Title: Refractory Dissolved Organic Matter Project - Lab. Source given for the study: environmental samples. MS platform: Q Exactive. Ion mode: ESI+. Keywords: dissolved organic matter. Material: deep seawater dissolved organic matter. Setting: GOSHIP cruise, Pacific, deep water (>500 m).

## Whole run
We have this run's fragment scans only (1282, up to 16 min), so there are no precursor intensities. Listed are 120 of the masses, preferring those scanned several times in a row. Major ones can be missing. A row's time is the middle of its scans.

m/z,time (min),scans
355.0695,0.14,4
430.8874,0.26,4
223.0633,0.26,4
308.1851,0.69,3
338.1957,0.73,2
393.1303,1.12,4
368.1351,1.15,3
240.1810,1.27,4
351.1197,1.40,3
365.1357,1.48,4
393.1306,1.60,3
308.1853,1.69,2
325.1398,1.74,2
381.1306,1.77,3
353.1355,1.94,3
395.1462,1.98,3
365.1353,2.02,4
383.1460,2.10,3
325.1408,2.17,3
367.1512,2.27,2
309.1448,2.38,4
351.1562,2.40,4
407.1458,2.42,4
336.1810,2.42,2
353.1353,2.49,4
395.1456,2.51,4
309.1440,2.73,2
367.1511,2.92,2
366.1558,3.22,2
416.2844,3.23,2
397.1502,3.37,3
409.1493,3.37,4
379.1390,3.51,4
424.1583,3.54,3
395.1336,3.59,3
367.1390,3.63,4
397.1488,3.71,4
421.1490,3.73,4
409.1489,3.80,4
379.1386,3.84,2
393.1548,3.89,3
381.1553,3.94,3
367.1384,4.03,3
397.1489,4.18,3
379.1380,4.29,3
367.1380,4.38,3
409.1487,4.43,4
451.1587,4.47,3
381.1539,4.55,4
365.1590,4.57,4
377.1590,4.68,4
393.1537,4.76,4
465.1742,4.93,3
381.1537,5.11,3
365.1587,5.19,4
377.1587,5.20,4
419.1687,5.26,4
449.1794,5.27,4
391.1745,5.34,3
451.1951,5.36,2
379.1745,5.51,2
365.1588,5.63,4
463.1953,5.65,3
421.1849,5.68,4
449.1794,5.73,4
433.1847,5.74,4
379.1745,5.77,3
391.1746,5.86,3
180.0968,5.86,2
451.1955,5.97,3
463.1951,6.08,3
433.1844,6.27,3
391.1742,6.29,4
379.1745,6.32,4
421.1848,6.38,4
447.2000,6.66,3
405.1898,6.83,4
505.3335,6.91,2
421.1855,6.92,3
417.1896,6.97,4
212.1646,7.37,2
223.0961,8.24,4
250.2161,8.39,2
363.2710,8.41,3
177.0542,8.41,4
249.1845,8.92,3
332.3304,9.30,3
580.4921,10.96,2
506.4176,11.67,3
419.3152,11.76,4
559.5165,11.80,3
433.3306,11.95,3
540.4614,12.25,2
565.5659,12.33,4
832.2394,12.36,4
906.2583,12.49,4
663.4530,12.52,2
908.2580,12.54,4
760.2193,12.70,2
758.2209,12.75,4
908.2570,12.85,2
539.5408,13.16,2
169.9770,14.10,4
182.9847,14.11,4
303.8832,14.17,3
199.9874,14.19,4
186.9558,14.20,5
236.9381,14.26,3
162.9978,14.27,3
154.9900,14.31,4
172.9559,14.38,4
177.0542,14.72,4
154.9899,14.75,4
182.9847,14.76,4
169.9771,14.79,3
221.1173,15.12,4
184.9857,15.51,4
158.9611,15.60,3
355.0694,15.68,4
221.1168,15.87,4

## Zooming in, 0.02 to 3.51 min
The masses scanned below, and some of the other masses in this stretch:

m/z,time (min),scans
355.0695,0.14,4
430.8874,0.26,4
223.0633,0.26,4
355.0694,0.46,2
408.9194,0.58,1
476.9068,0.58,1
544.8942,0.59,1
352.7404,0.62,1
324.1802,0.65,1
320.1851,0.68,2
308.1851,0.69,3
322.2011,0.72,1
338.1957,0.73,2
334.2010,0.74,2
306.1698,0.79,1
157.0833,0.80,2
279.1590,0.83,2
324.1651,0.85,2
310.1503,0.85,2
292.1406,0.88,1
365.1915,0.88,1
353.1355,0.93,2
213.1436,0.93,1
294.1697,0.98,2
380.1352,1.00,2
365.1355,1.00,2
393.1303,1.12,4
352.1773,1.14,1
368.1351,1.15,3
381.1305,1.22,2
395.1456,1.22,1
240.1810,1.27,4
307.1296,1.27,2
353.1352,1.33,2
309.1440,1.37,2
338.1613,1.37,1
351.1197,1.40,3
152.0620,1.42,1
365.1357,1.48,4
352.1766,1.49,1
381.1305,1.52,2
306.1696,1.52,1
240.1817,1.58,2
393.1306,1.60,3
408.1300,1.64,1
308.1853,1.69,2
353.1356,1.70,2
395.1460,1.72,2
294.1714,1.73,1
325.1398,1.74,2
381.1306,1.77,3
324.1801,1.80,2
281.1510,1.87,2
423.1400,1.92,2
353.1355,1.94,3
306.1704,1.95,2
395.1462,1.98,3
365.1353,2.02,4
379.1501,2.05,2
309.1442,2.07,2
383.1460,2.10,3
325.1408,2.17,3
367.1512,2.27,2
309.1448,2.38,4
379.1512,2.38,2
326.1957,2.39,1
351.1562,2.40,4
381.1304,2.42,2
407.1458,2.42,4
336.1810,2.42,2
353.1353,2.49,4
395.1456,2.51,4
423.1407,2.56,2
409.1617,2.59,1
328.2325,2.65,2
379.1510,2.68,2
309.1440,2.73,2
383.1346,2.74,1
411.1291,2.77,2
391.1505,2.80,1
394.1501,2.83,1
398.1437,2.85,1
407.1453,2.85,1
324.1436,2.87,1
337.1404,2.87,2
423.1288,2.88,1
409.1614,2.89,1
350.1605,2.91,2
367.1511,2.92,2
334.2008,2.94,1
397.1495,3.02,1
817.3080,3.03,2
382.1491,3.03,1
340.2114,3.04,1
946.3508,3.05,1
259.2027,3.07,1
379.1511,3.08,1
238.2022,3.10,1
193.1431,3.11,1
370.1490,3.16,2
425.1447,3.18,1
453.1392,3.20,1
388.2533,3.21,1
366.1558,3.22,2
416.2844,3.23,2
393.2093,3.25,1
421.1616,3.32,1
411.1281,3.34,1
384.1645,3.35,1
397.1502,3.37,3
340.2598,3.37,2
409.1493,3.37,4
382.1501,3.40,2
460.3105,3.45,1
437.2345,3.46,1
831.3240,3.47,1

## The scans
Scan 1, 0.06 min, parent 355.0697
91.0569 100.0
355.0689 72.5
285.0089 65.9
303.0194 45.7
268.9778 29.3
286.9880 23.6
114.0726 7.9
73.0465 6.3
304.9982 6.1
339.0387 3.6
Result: Reads as siloxane background ion. A better scan would help confirm this.

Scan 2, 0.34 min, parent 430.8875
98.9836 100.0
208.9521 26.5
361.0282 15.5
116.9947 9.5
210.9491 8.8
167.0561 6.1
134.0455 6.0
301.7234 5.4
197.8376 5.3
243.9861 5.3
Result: Reads as inorganic or metal-containing ion.

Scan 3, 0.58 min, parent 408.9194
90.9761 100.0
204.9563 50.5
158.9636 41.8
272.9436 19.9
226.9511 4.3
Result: Reads as inorganic or metal-containing ion.

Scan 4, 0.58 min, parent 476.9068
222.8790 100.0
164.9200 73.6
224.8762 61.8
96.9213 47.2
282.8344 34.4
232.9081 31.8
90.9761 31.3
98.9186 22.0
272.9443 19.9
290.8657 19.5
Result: Reads as inorganic or metal-containing ion.

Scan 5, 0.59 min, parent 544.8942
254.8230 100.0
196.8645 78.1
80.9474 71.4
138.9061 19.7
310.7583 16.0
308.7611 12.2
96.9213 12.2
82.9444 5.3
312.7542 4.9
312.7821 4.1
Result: Reads as inorganic or metal-containing ion.

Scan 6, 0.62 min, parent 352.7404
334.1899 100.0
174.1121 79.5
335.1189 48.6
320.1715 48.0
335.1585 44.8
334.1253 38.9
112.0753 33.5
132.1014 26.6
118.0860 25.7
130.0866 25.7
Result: Reads as inorganic or metal-containing ion. A better scan would help confirm this.

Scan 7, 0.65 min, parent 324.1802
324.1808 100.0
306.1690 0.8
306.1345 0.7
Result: Best ion formula, uncertain: C17H26NO5+. This ion alone may not settle the call.
Assigned peaks:
  m/z 306.1690 C17H24NO4+ (loss of H2O)
  m/z 324.1808 C17H26NO5+ precursor

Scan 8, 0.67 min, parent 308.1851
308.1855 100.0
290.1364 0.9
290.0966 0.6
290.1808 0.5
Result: Best ion formula, uncertain: C17H26NO4+. A better scan would help confirm this.

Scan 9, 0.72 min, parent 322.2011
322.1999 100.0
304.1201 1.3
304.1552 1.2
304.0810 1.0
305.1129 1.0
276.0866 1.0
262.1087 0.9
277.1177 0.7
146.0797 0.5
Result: Best ion formula, uncertain: C18H28NO4+. A better scan would help confirm this.

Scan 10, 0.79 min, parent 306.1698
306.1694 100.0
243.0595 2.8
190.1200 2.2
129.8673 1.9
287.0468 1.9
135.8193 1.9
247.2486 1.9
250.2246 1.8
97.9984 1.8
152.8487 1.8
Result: Best ion formula, uncertain: C17H24NO4+. A better scan would help confirm this.

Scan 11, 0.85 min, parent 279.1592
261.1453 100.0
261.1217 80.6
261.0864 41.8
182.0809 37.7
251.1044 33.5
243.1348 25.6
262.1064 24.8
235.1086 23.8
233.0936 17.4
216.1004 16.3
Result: Ion formula C16H23O4+; adduct and structure open. A better scan would help confirm this.

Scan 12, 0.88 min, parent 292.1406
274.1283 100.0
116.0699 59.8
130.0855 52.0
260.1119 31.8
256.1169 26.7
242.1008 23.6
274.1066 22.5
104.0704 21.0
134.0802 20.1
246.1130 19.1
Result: By mass alone: 134.0802 C5H12NO3+, 130.0855 C6H12NO2+, 116.0699 C5H10NO2+, 104.0704 C4H10NO2+.

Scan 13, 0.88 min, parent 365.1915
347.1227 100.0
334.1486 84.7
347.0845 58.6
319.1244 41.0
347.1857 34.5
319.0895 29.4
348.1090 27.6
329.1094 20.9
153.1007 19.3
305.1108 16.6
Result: Best ion formula, uncertain: C15H29N2O8+. This ion alone may not settle the call.

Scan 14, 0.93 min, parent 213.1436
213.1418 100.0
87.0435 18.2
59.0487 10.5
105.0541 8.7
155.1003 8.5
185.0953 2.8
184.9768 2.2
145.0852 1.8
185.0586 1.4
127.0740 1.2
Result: Not annotated.

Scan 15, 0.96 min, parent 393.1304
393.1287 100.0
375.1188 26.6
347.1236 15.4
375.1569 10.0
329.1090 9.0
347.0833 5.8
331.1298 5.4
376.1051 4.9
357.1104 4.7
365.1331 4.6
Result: Mass differences fit H2O to 375.1188, CH2O2 to 347.1236.

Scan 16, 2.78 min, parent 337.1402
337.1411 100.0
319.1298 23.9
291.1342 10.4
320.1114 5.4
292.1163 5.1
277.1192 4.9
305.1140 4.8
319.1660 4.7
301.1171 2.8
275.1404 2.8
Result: Mass differences fit H2O to 319.1298, CH4O to 305.1140, CH2O2 to 291.1342, C2H4O2 to 277.1192. Candidate ion formulas, none certain: C19H22NaO4+ 0.09.

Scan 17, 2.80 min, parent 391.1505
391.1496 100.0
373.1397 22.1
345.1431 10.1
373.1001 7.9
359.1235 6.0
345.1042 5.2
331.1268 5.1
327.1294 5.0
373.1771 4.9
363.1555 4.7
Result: Reads as metal adduct ion.

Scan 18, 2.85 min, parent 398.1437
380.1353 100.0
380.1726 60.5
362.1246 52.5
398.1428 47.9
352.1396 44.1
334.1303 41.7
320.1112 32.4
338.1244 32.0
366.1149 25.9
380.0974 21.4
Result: Best ion formula, uncertain: C18H24NO9+. The call may need more than this one scan.

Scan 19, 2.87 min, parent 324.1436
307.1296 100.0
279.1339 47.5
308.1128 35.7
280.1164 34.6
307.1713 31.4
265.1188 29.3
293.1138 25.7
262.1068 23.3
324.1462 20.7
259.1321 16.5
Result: Best ion formula, uncertain: C16H22NO6+. The call may need more than this one scan.

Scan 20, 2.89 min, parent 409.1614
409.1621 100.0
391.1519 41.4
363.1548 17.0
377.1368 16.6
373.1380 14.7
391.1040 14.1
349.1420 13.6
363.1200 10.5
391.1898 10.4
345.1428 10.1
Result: Best ion formula, uncertain: C22H26NaO6+. A better scan would help confirm this.

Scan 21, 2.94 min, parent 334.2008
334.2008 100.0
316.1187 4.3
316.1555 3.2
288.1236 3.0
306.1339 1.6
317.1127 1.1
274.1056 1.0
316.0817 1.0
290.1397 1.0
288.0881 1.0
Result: Best ion formula, uncertain: C19H28NO4+. The call may need more than this one scan.

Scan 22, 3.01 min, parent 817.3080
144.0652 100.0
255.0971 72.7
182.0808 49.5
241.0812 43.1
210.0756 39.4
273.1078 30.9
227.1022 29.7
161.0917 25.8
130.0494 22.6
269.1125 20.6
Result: By mass alone: 161.0917 C6H13N2O3+, 144.0652 C6H10NO3+, 130.0494 C5H8NO3+.

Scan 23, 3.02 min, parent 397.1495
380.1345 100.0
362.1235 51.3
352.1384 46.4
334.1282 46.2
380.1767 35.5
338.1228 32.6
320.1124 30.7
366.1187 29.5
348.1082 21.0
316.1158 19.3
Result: Reads as metal adduct ion. A better scan would help confirm this.

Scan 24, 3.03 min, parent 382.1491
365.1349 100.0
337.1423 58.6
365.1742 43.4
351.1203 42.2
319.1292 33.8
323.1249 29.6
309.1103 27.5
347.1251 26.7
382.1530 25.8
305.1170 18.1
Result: Reads as metal adduct ion.

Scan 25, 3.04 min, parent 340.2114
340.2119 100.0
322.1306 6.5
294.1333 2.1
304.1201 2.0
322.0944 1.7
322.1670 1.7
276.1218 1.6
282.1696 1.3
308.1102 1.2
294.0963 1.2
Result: Likely calcium adduct ion: CaC12H34N3O5+.

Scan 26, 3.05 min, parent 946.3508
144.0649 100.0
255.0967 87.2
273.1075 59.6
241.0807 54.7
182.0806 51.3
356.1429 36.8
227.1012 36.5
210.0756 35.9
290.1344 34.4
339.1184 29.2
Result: By mass alone: 144.0649 C6H10NO3+.

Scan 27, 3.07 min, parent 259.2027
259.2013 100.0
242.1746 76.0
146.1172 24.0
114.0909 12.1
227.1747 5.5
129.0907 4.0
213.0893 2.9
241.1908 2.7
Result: Mass differences fit NH3 to 242.1746. By mass alone: 146.1172 C7H16NO2+, 129.0907 C7H13O2+, 114.0909 C6H12NO+.

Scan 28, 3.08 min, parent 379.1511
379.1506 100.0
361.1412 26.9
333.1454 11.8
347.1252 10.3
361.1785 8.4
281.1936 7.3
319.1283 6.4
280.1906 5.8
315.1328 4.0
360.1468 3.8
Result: Best ion formula, uncertain: C21H24NaO5+. A better scan would help confirm this.

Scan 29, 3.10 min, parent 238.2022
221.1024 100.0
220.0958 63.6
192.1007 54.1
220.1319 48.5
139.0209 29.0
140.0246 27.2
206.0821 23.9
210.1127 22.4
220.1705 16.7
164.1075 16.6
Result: No annotation.

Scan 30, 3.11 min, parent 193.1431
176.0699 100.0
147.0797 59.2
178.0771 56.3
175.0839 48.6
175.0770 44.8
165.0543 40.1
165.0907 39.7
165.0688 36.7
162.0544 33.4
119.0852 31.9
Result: Unknown.

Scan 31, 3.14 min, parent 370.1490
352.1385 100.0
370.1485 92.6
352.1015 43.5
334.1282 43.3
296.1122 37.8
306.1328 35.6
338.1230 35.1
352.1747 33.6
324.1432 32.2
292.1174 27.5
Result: Best ion formula, uncertain: C17H24NO8+.
Assigned peaks:
  m/z 292.1174 C15H18NO5+ (loss of C2H6O3)
  m/z 296.1122 C14H18NO6+ (loss of C3H6O2)
  m/z 306.1328 C16H20NO5+ (loss of CH2O2 + H2O)
  m/z 324.1432 C16H22NO6+ (loss of CH2O2)
  m/z 334.1282 C17H20NO6+ (loss of 2 H2O)
  m/z 338.1230 C16H20NO7+ (loss of CH4O)
  m/z 352.1385 C17H22NO7+ (loss of H2O)
  m/z 370.1485 C17H24NO8+ precursor

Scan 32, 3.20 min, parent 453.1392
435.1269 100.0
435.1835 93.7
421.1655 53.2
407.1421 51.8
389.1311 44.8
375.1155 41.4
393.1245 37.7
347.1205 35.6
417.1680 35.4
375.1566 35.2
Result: Mass differences fit H2O to 435.1269.

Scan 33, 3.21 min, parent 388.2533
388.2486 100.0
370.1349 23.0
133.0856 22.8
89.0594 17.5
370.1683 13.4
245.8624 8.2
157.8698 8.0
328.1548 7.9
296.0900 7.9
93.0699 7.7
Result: Best ion formula, uncertain: C16H38NO9+.

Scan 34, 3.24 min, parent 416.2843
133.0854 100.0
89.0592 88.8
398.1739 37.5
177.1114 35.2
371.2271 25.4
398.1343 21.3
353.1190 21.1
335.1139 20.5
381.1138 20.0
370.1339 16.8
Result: Best ion formula, uncertain: C18H42NO9+.
Assigned peaks:
  m/z 89.0592 C4H9O2+
  m/z 133.0854 C6H13O3+
  m/z 177.1114 C8H17O4+
  m/z 371.2271 C16H35O9+ (loss of C2H7N)

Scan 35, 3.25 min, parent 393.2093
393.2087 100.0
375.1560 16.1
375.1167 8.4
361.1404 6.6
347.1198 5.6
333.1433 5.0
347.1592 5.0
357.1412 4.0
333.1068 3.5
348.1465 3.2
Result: Best ion formula, uncertain: C16H34NaO9+. This ion alone may not settle the call.

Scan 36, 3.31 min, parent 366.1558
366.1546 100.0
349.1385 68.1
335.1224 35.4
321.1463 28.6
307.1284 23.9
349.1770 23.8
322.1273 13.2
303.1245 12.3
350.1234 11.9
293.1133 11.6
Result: Best ion formula, uncertain: C19H20N5O3+. A better scan would help confirm this.

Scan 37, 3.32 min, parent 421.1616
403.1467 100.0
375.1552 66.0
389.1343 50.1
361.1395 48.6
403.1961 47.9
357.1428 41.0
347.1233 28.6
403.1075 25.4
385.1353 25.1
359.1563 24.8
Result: Mass differences fit CH4O to 389.1343, CH2O2 to 375.1552, C2H4O2 to 361.1395.

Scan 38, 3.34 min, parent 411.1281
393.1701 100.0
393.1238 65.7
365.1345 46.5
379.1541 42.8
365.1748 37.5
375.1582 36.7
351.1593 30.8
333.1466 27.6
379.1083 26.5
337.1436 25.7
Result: Best ion formula, uncertain: C19H23O10+. The call may need more than this one scan.

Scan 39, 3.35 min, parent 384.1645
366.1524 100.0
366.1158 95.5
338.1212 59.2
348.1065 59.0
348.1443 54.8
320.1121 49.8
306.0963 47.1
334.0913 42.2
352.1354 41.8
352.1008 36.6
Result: Mass differences fit H2O to 366.1524, C2H6O to 338.1212.

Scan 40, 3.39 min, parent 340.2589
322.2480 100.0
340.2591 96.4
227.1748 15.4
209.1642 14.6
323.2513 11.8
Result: [M+H]+ of C18H33N3O3, probably O=C1CCCCCNC(=O)CCCCCNC(=O)CCCCCN1. Likely class: Lactams.
Structure candidates for C18H33N3O3 [M+H]+, most likely first:
  0.75 O=C1CCCCCNC(=O)CCCCCNC(=O)CCCCCN1
  0.25 none of these
Assigned peaks:
  m/z 209.1642 C12H21N2O+
  m/z 227.1748 C12H23N2O2+
  m/z 322.2480 C18H32N3O2+ (loss of H2O)
  m/z 340.2591 C18H34N3O3+ precursor

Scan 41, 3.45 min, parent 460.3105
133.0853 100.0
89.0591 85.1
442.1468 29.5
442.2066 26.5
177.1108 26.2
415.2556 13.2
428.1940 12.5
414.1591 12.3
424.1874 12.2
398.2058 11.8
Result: C20H46NO10+; most likely C20H42O10 as [M+NH4]+. No structure assigned. Likely class: Organooxygen compounds.
Structure candidates for C20H42O10 [M+NH4]+, most likely first:
  0.19 PEG-10EO, CCOCCOCCOCCOCCOCCOCCOCCOCCOCCO
  0.05 OCCOCCOCCOCCOCCCCOCCOCCOCCOCCO
  0.04 OCCOCCOCCOCCCCOCCOCCOCCOCCOCCO (in silico)
  0.72 none of these
Assigned peaks:
  m/z 89.0591 C4H9O2+
  m/z 133.0853 C6H13O3+
  m/z 177.1108 C8H17O4+

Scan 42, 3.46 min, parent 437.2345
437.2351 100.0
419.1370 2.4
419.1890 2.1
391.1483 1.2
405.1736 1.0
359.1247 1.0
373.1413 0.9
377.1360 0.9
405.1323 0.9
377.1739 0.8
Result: Ion formula C18H38NaO10+; adduct and structure open. This ion alone may not settle the call.

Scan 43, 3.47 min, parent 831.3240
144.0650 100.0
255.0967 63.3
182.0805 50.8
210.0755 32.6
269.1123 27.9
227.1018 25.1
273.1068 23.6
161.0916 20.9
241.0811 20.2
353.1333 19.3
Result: Best ion formula, uncertain: C34H51N6O18+.
Assigned peaks:
  m/z 144.0650 C6H10NO3+
  m/z 161.0916 C6H13N2O3+
  m/z 182.0805 C9H12NO3+
  m/z 210.0755 C10H12NO4+
  m/z 227.1018 C10H15N2O4+
  m/z 241.0811 C10H13N2O5+
  m/z 255.0967 C11H15N2O5+
  m/z 269.1123 C12H17N2O5+
  m/z 273.1068 C11H17N2O6+

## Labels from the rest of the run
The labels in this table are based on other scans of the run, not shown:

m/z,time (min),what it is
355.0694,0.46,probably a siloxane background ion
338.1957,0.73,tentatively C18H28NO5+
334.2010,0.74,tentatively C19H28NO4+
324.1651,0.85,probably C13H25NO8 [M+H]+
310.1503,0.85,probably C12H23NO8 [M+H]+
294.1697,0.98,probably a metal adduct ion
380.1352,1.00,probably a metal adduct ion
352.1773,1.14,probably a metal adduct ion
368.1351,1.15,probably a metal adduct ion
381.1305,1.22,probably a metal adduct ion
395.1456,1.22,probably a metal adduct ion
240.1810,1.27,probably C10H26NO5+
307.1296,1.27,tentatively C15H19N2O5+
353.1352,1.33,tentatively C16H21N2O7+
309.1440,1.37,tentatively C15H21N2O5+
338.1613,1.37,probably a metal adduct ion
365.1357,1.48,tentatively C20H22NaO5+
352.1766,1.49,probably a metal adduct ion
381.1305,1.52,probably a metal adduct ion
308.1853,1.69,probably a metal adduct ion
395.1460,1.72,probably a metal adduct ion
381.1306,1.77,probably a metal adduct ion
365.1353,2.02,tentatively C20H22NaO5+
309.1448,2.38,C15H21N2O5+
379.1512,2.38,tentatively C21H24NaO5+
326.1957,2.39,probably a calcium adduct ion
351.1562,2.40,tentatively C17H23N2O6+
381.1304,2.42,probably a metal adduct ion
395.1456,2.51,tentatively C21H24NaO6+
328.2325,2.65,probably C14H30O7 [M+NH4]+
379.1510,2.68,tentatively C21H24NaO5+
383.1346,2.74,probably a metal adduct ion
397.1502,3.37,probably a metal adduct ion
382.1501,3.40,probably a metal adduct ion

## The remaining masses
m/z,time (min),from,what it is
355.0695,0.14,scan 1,probably a siloxane background ion
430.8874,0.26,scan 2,probably an inorganic or metal-containing ion
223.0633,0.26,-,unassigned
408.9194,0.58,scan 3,probably an inorganic or metal-containing ion
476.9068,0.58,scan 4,probably an inorganic or metal-containing ion
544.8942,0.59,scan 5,probably an inorganic or metal-containing ion
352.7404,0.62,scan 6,probably an inorganic or metal-containing ion
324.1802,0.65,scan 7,tentatively C17H26NO5+
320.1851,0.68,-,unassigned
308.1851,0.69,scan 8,tentatively C17H26NO4+
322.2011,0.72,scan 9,tentatively C18H28NO4+
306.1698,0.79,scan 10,tentatively C17H24NO4+
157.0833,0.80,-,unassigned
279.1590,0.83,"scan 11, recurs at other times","probably C16H23O4+ (perhaps background, or a peak's tail)"
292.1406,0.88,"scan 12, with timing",probably [M+H-H2O]+ of the molecule that gives 310.1503 (C12H23NO8)
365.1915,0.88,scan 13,tentatively C15H29N2O8+
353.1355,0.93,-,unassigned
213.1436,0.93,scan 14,unassigned
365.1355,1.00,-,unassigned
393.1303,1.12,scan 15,unassigned
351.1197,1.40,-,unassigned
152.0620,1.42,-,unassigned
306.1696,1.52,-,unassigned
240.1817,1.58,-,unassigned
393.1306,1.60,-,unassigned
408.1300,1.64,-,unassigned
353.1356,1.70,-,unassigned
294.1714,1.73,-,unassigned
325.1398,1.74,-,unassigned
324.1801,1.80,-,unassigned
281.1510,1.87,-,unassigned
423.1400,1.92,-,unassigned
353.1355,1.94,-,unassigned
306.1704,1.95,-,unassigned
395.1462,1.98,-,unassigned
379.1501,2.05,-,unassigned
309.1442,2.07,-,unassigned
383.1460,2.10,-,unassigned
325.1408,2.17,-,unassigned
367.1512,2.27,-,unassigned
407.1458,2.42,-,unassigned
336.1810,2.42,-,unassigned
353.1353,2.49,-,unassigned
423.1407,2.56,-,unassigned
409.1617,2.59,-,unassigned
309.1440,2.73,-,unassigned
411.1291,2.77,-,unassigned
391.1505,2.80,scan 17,probably a metal adduct ion
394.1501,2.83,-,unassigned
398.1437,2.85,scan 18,tentatively C18H24NO9+
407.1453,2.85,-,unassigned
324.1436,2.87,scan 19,tentatively C16H22NO6+
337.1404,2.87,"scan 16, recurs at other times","unassigned (perhaps background, or a peak's tail)"
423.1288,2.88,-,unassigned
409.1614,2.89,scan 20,tentatively C22H26NaO6+
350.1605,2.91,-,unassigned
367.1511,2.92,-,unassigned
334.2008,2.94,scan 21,tentatively C19H28NO4+
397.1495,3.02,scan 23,probably a metal adduct ion
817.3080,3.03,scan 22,unassigned
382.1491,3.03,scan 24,probably a metal adduct ion
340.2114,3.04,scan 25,probably a calcium adduct ion
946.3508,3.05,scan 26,unassigned
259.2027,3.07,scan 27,unassigned
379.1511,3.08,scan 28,tentatively C21H24NaO5+
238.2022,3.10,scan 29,unassigned
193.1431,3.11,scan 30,unassigned
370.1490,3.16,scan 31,tentatively C17H24NO8+
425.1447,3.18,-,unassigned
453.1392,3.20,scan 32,unassigned
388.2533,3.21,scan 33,tentatively C16H38NO9+
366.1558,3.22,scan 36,tentatively C19H20N5O3+
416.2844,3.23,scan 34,tentatively C18H42NO9+
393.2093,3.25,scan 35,tentatively C16H34NaO9+
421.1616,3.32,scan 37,unassigned
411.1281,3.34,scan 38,tentatively C19H23O10+
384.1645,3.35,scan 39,unassigned
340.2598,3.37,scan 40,"likely O=C1CCCCCNC(=O)CCCCCNC(=O)CCCCCN1, C18H33N3O3 [M+H]+, usually a lab contaminant"
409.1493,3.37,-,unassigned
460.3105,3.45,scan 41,probably C20H42O10 [M+NH4]+
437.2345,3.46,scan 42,probably C18H38NaO10+
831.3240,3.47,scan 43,tentatively C34H51N6O18+

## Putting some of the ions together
- At 0.85 min, 2 masses probably come from one molecule, C12H23NO8: 310.1503 [M+H]+ and 292.1406 [M+H-H2O]+.